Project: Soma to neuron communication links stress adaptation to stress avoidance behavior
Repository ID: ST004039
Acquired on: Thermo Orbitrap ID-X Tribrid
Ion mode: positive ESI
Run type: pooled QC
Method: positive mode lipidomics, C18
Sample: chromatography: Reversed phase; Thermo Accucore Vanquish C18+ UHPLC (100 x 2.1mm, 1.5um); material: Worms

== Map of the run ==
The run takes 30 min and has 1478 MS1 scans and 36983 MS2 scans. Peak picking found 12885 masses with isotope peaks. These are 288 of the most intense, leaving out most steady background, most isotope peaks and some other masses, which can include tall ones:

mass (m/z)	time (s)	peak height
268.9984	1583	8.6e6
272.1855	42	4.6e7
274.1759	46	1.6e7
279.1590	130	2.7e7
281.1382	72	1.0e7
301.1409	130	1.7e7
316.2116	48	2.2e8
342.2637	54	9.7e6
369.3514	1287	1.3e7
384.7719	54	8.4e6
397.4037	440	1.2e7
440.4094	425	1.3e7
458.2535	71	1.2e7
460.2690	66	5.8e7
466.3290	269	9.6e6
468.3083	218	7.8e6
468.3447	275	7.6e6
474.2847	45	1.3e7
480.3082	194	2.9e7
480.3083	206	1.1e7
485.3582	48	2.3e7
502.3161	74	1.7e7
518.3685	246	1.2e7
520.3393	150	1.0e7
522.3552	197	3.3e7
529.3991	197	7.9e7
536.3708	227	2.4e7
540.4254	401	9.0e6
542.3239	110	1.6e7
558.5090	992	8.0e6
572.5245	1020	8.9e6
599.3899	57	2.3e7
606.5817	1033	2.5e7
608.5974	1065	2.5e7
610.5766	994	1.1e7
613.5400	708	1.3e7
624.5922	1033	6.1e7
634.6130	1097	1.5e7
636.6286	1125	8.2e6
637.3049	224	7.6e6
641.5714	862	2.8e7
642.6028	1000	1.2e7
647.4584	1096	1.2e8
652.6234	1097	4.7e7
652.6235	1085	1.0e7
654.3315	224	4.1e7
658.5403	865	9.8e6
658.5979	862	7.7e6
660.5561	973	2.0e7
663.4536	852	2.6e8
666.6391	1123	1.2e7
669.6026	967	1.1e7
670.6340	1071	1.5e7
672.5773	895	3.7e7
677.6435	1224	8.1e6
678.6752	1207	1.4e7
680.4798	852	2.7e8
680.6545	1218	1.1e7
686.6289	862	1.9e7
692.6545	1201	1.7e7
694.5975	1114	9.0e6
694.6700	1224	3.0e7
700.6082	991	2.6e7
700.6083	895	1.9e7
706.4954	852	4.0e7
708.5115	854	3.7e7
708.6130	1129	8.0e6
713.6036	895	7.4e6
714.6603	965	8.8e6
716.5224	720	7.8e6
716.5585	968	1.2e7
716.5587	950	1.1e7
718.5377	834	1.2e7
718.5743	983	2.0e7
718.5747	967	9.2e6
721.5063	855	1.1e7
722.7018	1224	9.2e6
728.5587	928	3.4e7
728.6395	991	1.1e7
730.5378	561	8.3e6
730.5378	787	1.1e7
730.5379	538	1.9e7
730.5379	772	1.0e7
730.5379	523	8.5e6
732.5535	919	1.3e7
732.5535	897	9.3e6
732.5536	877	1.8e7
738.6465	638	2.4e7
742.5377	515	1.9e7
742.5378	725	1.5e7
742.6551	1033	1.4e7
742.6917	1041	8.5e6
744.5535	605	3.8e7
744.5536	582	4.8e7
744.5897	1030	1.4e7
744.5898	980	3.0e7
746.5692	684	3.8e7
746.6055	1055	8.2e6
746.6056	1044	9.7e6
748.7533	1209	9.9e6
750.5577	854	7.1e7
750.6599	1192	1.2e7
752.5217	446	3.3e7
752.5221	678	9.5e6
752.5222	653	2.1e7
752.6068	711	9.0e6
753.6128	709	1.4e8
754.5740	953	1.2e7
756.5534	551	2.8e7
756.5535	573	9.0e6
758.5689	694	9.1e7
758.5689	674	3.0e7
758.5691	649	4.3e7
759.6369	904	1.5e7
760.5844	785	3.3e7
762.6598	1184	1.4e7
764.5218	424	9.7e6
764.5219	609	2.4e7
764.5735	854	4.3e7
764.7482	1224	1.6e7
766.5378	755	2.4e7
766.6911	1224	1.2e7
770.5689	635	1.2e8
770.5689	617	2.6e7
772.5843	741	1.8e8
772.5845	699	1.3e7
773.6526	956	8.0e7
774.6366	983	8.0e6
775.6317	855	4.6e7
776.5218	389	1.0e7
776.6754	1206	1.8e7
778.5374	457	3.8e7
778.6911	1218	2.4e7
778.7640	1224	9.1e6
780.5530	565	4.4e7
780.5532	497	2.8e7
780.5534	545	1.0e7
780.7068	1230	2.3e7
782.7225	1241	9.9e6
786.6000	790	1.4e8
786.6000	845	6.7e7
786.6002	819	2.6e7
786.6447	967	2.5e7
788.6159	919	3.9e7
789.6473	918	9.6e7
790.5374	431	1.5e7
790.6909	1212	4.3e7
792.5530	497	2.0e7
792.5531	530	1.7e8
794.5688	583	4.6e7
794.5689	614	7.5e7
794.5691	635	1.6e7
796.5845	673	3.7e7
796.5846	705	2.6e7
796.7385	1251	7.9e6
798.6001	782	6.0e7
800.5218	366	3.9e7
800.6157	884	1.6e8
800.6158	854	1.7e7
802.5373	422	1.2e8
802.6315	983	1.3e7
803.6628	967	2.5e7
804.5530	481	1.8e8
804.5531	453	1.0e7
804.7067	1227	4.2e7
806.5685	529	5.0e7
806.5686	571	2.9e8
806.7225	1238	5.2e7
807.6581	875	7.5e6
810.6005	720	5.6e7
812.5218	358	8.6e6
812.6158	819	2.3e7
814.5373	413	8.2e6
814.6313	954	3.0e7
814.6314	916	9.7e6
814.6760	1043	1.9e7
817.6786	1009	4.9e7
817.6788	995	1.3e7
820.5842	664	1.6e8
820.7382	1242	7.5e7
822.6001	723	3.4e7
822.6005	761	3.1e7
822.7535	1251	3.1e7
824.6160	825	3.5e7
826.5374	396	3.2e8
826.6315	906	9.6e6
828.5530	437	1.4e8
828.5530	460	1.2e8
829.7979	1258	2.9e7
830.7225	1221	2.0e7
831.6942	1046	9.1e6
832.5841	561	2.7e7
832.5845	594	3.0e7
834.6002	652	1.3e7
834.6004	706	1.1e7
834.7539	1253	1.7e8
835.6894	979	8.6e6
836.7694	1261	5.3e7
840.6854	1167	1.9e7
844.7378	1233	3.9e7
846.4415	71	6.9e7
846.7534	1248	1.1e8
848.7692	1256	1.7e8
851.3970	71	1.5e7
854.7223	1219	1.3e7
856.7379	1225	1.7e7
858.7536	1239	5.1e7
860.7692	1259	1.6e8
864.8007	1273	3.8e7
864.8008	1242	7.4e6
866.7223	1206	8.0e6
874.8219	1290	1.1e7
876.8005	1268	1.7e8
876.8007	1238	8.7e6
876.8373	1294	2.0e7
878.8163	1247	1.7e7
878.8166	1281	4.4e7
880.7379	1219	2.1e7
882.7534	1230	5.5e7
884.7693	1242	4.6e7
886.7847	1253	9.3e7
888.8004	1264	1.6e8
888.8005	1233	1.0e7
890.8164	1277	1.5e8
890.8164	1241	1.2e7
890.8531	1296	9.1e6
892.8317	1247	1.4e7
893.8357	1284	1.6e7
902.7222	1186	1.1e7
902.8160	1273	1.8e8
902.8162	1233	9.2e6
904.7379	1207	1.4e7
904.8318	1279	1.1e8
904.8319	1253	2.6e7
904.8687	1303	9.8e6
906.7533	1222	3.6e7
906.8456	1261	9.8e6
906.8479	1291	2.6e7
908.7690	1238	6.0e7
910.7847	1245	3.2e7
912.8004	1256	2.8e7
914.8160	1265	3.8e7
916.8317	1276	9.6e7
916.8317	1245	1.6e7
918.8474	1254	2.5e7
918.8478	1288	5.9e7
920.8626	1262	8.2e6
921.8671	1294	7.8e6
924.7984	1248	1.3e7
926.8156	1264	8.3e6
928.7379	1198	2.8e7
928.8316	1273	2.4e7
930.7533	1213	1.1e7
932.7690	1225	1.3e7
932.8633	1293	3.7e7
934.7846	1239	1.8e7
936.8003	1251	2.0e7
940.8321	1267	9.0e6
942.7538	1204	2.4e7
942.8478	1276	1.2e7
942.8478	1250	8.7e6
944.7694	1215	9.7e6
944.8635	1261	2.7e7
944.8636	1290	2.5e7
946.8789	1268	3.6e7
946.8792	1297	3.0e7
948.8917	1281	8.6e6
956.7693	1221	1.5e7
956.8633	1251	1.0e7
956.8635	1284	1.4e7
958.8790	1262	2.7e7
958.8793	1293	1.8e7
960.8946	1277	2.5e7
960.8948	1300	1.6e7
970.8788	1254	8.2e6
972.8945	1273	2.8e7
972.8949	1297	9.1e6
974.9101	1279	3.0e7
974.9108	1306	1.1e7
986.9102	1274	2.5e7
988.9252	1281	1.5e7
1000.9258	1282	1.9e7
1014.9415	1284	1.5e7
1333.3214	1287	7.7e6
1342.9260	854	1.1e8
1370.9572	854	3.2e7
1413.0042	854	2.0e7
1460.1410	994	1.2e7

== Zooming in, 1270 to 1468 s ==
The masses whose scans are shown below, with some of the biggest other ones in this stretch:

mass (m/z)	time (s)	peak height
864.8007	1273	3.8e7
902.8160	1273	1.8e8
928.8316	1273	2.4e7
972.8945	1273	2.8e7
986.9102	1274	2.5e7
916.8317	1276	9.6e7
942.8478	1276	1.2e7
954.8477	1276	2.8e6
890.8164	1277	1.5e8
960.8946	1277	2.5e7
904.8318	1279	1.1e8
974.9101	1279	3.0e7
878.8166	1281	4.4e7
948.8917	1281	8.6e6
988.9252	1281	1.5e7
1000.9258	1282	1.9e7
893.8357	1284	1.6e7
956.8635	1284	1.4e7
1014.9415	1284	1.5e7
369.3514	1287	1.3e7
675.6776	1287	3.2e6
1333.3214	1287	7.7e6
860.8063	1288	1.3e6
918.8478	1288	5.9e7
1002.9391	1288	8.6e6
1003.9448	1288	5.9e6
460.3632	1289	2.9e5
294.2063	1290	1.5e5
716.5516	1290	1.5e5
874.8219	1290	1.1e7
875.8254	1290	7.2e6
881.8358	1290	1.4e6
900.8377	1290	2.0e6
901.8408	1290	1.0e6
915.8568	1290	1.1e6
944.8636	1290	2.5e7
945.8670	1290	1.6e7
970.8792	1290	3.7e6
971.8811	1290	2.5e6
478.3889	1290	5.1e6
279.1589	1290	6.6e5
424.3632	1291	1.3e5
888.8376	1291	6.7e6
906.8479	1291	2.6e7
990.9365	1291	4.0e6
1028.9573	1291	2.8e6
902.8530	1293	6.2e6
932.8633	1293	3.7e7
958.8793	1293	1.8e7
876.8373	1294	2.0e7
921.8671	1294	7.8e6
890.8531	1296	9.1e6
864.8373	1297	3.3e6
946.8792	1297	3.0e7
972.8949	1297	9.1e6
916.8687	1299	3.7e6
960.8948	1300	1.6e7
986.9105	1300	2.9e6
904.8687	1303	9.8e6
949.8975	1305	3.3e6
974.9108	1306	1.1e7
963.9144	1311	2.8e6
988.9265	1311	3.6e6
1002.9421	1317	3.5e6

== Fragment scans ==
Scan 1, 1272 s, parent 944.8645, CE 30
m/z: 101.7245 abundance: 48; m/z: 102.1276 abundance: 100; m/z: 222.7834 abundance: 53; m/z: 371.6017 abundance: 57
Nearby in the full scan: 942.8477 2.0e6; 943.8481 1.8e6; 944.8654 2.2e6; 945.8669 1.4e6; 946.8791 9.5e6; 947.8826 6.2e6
Best ion formula, uncertain: C60H114NO6+. This scan alone may not settle the call. Much of the strong signal is not assigned to this ion.

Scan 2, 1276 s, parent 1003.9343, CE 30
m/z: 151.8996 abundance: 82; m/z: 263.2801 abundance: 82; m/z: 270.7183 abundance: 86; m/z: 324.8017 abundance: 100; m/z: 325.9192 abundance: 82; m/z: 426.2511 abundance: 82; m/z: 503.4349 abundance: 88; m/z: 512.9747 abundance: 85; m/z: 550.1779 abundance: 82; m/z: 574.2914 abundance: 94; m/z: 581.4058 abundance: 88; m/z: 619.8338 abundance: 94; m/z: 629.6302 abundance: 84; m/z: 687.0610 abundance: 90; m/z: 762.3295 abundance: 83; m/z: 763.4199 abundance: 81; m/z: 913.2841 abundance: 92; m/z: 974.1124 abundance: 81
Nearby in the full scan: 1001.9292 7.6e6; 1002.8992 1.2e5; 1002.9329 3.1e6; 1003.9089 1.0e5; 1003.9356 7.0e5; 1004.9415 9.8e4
Best ion formula, uncertain: C63H123N2O6+. Another ion of the same compound would help confirm this. Much of the strong signal is not assigned to this ion.

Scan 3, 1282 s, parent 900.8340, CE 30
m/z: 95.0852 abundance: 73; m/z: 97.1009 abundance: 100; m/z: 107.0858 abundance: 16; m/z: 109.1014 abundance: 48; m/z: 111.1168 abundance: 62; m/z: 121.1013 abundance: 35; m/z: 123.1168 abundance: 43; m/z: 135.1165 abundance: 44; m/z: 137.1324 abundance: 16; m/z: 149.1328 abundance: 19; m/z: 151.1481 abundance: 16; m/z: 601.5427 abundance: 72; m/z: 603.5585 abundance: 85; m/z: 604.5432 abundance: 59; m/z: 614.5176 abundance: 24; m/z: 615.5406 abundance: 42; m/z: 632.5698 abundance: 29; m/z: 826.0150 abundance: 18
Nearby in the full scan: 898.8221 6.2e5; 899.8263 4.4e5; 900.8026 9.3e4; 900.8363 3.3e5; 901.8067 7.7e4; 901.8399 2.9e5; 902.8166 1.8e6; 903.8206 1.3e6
Best ion formula, uncertain: C58H110NO5+. This scan alone may not settle the call.
Annotated peaks:
- 95.0852 C7H11+
- 97.1009 C7H13+
- 107.0858 C8H11+
- 109.1014 C8H13+
- 111.1168 C8H15+
- 121.1013 C9H13+
- 123.1168 C9H15+
- 135.1165 C10H15+
- 137.1324 C10H17+
- 149.1328 C11H17+
- 151.1481 C11H19+
- 601.5427 C39H71NO3+•
- 603.5585 C39H73NO3+•

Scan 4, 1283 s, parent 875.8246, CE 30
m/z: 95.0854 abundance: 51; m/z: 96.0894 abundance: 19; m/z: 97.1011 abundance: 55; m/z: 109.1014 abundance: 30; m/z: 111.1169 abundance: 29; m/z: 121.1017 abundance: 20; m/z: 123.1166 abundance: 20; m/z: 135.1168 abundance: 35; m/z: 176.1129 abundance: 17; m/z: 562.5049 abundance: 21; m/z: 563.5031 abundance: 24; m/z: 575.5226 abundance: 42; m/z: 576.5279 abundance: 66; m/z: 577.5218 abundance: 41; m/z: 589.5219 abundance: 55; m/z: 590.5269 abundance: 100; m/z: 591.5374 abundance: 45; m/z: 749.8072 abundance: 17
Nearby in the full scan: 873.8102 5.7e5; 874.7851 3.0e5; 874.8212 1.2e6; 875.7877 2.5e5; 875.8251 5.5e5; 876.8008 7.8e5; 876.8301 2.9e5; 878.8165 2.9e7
Best ion formula, uncertain: C56H108NO5+.

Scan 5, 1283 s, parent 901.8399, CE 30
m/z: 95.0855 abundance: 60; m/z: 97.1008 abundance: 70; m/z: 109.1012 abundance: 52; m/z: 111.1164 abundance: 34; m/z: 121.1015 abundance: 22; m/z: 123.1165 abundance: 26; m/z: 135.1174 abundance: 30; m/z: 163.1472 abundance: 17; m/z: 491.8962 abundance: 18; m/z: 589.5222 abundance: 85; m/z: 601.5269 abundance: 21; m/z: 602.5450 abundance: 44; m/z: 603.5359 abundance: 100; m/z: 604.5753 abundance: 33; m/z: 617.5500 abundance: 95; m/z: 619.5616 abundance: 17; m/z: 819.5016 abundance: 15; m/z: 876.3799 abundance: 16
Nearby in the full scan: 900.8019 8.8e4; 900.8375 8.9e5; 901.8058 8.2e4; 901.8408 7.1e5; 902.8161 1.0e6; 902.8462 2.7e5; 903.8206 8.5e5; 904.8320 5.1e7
Best ion formula, uncertain: C58H110NO5+. What was isolated is the M+1 isotope of that ion.

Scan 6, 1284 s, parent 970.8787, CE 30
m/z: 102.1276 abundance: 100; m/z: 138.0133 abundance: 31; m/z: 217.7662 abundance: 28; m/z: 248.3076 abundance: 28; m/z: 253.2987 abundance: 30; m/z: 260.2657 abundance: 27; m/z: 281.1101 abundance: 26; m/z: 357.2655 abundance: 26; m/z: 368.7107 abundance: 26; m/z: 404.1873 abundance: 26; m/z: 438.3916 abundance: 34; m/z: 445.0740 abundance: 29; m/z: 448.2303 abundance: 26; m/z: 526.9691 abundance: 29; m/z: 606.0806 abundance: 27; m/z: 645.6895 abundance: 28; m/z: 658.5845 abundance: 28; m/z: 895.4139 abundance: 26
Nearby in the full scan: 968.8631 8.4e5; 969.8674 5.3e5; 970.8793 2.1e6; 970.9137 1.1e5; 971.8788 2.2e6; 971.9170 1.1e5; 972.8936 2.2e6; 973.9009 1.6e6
Ion formula C60H117NNaO6+; adduct and structure open. Another ion of the same compound would help confirm this. Much of the strong signal is not assigned to this ion.

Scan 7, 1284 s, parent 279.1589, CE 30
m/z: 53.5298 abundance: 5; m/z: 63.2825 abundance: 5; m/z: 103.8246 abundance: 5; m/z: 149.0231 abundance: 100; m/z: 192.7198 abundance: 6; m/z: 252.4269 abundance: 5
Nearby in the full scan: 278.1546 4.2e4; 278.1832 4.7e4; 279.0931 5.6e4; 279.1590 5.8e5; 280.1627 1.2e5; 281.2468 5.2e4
C16H23O4+; most likely C16H22O4 as [M+H]+. No structure assigned. This scan alone may not settle the call.
Candidates for C16H22O4 [M+H]+, with the chance of each:
- Dibutyl phthalate, CCCCOC(=O)c1ccccc1C(=O)OCCCC 0.29
- Diisobutyl phthalate, CC(C)COC(=O)c1ccccc1C(=O)OCC(C)C 0.11
- Octyl hydrogen phthalate, CCCCCCCCOC(=O)c1ccccc1C(=O)O 0.03
- not listed 0.57
Annotated peaks:
- 149.0231 C8H5O3+

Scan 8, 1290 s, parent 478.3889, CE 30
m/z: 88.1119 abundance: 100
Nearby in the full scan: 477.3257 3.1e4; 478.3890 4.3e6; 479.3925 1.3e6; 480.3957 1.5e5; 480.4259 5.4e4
Ion formula C29H52NO4+; adduct and structure open. This scan alone may not settle the call.
Annotated peaks:
- 88.1119 C5H14N+

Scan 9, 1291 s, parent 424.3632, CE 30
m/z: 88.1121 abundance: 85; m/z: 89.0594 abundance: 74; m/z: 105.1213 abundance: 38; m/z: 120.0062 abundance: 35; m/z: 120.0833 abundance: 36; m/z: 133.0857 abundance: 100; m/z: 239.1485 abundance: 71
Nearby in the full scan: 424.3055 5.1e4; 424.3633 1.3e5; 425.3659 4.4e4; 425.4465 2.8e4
Ion formula C22H50NO6+; adduct and structure open. This scan alone may not settle the call.
Annotated peaks:
- 239.1485 C10H23O6+

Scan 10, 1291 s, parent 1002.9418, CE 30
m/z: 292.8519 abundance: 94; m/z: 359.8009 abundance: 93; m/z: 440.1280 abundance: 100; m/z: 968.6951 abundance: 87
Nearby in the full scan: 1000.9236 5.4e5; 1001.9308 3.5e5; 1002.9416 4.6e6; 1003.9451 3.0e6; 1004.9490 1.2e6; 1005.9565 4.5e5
Best ion formula, uncertain: C64H124NO6+. Much of the strong signal is not assigned to this ion.

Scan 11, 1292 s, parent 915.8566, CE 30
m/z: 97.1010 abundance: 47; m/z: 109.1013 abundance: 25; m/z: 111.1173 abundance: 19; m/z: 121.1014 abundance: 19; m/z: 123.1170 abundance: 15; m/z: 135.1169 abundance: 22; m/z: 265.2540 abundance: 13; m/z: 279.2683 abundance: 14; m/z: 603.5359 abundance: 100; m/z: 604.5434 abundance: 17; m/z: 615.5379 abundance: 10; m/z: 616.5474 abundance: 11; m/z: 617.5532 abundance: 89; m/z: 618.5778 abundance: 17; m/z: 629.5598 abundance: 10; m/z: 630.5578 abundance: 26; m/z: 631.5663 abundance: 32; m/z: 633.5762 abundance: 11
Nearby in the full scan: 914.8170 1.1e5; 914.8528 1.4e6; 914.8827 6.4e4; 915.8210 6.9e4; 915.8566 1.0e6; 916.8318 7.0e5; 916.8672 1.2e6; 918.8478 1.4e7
Best ion formula, uncertain: C59H112NO5+. What was isolated is the M+1 isotope of that ion.

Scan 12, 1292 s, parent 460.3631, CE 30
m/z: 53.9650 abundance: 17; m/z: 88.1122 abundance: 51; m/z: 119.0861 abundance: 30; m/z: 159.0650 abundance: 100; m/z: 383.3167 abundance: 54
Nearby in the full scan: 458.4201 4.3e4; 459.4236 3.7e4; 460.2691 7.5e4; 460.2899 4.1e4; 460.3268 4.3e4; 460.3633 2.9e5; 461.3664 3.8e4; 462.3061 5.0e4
Ion formula C25H50NO6+; adduct and structure open.
Annotated peaks:
- 119.0861 C9H11+
- 159.0650 C7H11O4+

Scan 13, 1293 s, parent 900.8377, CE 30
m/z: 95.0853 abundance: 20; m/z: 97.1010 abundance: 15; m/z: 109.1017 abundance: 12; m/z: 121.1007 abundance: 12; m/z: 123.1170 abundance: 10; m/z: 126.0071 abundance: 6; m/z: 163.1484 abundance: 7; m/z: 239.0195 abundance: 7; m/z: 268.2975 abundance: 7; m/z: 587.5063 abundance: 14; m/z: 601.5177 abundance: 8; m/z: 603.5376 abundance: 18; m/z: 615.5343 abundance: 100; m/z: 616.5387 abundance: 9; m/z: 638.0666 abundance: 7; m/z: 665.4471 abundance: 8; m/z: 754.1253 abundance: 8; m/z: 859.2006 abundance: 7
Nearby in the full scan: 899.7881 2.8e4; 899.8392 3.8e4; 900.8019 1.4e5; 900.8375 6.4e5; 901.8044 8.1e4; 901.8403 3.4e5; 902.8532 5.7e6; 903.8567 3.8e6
Best ion formula, uncertain: C58H110NO5+.
Annotated peaks:
- 95.0853 C7H11+
- 97.1010 C7H13+
- 109.1017 C8H13+
- 121.1007 C9H13+
- 123.1170 C9H15+
- 163.1484 C12H19+
- 601.5177 C39H69O4+
- 615.5343 C40H71O4+

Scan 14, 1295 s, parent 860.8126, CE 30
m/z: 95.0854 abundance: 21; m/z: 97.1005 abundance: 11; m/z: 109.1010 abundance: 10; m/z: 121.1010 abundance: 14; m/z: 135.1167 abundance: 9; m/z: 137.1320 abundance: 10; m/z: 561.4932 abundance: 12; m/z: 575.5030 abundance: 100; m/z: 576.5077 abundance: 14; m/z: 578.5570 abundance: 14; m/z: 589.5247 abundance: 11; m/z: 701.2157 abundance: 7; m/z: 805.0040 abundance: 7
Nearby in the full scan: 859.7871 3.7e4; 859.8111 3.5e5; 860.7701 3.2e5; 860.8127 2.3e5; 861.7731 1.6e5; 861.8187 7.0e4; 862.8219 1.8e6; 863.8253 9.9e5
Best ion formula, uncertain: C56H107O5+. The spectrum may be mixed.

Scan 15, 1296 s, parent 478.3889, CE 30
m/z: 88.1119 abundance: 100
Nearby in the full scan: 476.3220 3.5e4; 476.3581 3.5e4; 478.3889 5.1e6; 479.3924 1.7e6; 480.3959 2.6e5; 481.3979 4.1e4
Ion formula C29H52NO4+; adduct and structure open. This scan alone may not settle the call.
Annotated peaks:
- 88.1119 C5H14N+

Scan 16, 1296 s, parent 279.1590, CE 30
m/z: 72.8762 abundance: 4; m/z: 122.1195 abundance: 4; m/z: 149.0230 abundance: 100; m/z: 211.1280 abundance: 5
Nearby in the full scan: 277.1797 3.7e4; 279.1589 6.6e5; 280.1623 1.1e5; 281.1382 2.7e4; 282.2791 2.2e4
C16H23O4+; most likely C16H22O4 as [M+H]+. No structure assigned.
Candidates for C16H22O4 [M+H]+, with the chance of each:
- Diisobutyl phthalate, CC(C)COC(=O)c1ccccc1C(=O)OCC(C)C 0.26
- Dibutyl phthalate, CCCCOC(=O)c1ccccc1C(=O)OCCCC 0.06
- Octyl hydrogen phthalate, CCCCCCCCOC(=O)c1ccccc1C(=O)O 0.06
- not listed 0.62
Annotated peaks:
- 149.0230 C8H5O3+

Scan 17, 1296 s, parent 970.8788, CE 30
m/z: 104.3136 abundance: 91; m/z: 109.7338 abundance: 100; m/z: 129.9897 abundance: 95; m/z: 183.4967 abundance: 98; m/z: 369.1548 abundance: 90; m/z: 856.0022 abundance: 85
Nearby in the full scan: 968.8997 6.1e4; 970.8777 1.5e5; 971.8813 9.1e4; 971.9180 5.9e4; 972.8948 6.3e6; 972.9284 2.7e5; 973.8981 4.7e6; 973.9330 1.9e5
Best ion formula, uncertain: C62H116NO6+. Much of the strong signal is not assigned to this ion.

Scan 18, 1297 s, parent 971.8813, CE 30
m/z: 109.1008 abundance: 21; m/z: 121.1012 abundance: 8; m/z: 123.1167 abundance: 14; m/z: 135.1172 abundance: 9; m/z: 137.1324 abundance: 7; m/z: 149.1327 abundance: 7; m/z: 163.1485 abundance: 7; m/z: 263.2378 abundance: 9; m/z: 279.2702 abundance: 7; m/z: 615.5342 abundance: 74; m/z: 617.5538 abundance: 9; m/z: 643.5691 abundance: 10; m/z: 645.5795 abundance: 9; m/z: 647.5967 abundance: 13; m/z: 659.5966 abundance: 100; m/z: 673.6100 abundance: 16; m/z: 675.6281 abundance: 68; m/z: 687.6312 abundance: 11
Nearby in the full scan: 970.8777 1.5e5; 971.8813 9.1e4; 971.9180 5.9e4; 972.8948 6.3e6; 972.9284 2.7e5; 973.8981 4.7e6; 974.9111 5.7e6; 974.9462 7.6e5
Best ion formula, uncertain: C62H116NO6+.

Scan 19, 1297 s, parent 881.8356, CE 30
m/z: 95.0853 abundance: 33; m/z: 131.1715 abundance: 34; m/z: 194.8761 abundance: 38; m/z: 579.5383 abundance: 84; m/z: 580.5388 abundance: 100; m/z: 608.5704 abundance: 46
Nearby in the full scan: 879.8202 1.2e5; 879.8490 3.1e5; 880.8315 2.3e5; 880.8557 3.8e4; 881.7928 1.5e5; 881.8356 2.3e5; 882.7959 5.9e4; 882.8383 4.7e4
Ion formula C55H110NO6+; adduct and structure open. What was isolated is the M+1 isotope of that ion.

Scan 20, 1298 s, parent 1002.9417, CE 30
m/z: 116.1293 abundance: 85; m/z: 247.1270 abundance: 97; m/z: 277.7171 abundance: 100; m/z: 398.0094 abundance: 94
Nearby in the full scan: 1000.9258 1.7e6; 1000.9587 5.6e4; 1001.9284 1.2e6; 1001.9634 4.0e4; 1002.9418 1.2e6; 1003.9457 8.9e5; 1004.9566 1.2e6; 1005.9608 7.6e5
Best ion formula, uncertain: C64H124NO6+. Much of the strong signal is not assigned to this ion.

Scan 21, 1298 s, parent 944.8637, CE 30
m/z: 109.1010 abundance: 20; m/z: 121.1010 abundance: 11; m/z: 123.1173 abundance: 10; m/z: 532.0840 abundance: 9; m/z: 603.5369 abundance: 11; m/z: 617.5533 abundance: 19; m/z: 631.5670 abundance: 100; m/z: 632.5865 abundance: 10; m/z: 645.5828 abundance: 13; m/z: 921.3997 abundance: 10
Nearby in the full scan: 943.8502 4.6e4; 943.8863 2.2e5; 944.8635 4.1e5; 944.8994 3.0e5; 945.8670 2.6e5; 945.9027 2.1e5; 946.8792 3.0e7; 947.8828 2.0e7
Lipid: TG 57:3 (C60H110O6, [M+NH4]+).
Annotated peaks:
- 109.1010 C8H13+
- 121.1010 C9H13+
- 123.1173 C9H15+

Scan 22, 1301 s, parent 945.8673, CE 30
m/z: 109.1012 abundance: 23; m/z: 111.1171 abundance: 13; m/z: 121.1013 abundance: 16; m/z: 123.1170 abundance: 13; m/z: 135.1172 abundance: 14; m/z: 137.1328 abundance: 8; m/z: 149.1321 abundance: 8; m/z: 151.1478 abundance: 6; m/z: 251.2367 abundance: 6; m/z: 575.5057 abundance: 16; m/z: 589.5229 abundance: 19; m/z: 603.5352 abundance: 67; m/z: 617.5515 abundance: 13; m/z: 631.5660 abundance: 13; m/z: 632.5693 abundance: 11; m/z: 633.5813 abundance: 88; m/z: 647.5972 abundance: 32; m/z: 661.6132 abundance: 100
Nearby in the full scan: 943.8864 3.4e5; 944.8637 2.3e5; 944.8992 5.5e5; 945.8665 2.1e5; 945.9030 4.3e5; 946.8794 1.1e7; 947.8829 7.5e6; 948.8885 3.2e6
Best ion formula, uncertain: C60H114NO6+. The spectrum may be mixed.

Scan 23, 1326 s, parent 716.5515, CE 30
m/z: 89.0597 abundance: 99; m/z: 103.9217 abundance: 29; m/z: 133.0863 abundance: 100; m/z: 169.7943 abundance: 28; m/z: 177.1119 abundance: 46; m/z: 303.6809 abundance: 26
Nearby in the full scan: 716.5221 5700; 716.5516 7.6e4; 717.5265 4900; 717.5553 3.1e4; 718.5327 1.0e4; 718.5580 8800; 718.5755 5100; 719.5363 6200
Tentatively CCCCCCCCCCCCCCOCCOCCOCCOCCOCCOCCOCCOCCOCCOCCOCCO or a related isomer (C36H74O12, [M+NH4]+).
Annotated peaks:
- 89.0597 C4H9O2+
- 133.0863 C6H13O3+
- 177.1119 C8H17O4+

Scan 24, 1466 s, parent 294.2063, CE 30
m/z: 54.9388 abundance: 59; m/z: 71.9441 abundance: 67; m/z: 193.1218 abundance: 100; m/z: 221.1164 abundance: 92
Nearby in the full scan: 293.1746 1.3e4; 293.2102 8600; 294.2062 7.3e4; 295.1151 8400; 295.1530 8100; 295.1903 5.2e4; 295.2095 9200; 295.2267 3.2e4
Ion formula C17H28NO3+; adduct and structure open.
Annotated peaks:
- 193.1218 C12H17O2+
- 221.1164 C13H17O3+

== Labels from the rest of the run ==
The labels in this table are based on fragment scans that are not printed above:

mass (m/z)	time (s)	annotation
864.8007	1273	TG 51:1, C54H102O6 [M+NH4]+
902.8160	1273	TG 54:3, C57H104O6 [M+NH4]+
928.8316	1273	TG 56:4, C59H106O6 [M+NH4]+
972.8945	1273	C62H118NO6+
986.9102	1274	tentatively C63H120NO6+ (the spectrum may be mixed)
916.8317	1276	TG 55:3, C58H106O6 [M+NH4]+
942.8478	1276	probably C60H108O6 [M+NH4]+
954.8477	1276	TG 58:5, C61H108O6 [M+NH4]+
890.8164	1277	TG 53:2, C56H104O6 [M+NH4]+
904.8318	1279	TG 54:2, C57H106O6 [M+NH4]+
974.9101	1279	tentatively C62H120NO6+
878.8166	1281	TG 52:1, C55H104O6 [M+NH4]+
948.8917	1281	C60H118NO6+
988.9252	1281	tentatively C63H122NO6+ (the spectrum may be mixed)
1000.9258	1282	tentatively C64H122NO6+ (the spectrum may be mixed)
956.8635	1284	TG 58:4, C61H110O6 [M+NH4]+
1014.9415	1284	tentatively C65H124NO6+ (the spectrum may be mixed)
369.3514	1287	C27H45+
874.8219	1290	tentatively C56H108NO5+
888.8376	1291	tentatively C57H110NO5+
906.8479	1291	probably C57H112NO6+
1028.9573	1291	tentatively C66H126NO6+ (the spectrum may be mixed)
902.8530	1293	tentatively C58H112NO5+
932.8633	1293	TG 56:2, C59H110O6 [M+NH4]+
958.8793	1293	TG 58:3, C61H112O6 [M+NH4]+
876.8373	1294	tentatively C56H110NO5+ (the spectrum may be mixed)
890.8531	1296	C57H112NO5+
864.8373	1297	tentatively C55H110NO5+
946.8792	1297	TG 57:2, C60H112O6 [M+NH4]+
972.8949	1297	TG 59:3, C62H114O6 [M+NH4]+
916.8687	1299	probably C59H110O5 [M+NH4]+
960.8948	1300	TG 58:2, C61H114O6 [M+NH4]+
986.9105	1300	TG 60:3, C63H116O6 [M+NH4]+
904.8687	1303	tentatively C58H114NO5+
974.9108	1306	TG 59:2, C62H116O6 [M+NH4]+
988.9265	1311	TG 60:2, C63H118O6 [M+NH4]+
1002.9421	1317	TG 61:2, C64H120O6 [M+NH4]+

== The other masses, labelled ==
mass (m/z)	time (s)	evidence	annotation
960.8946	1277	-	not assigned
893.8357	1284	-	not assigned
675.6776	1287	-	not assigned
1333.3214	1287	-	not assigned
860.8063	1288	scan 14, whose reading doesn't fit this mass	not assigned
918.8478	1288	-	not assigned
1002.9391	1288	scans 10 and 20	tentatively C64H124NO6+ (the spectrum may be mixed)
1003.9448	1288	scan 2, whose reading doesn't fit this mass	not assigned
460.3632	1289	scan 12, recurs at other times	C25H50NO6+ (perhaps background, or a peak's tail)
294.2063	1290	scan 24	C17H28NO3+
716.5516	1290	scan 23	tentatively CCCCCCCCCCCCCCOCCOCCOCCOCCOCCOCCOCCOCCOCCOCCOCCO or an isomer, C36H74O12 [M+NH4]+, usually a lab contaminant
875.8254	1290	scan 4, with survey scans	probably an isotope peak of 874.8219
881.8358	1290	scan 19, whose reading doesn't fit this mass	not assigned
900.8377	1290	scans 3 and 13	tentatively C58H110NO5+
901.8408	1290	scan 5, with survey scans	probably an isotope peak of 900.8377
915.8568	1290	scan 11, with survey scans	probably an isotope peak of 914.8528
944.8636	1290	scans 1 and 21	TG 57:3, C60H110O6 [M+NH4]+
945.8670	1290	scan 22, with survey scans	probably an isotope peak of 944.8636
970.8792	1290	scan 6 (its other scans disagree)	probably C60H117NNaO6+ (the spectrum may be mixed)
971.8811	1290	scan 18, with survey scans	probably an isotope peak of 970.8792
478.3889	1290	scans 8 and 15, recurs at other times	probably C29H52NO4+ (perhaps background, or a peak's tail)
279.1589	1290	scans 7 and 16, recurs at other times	probably C16H22O4 [M+H]+ (perhaps background, or a peak's tail)
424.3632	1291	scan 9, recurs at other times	probably C22H50NO6+ (perhaps background, or a peak's tail)
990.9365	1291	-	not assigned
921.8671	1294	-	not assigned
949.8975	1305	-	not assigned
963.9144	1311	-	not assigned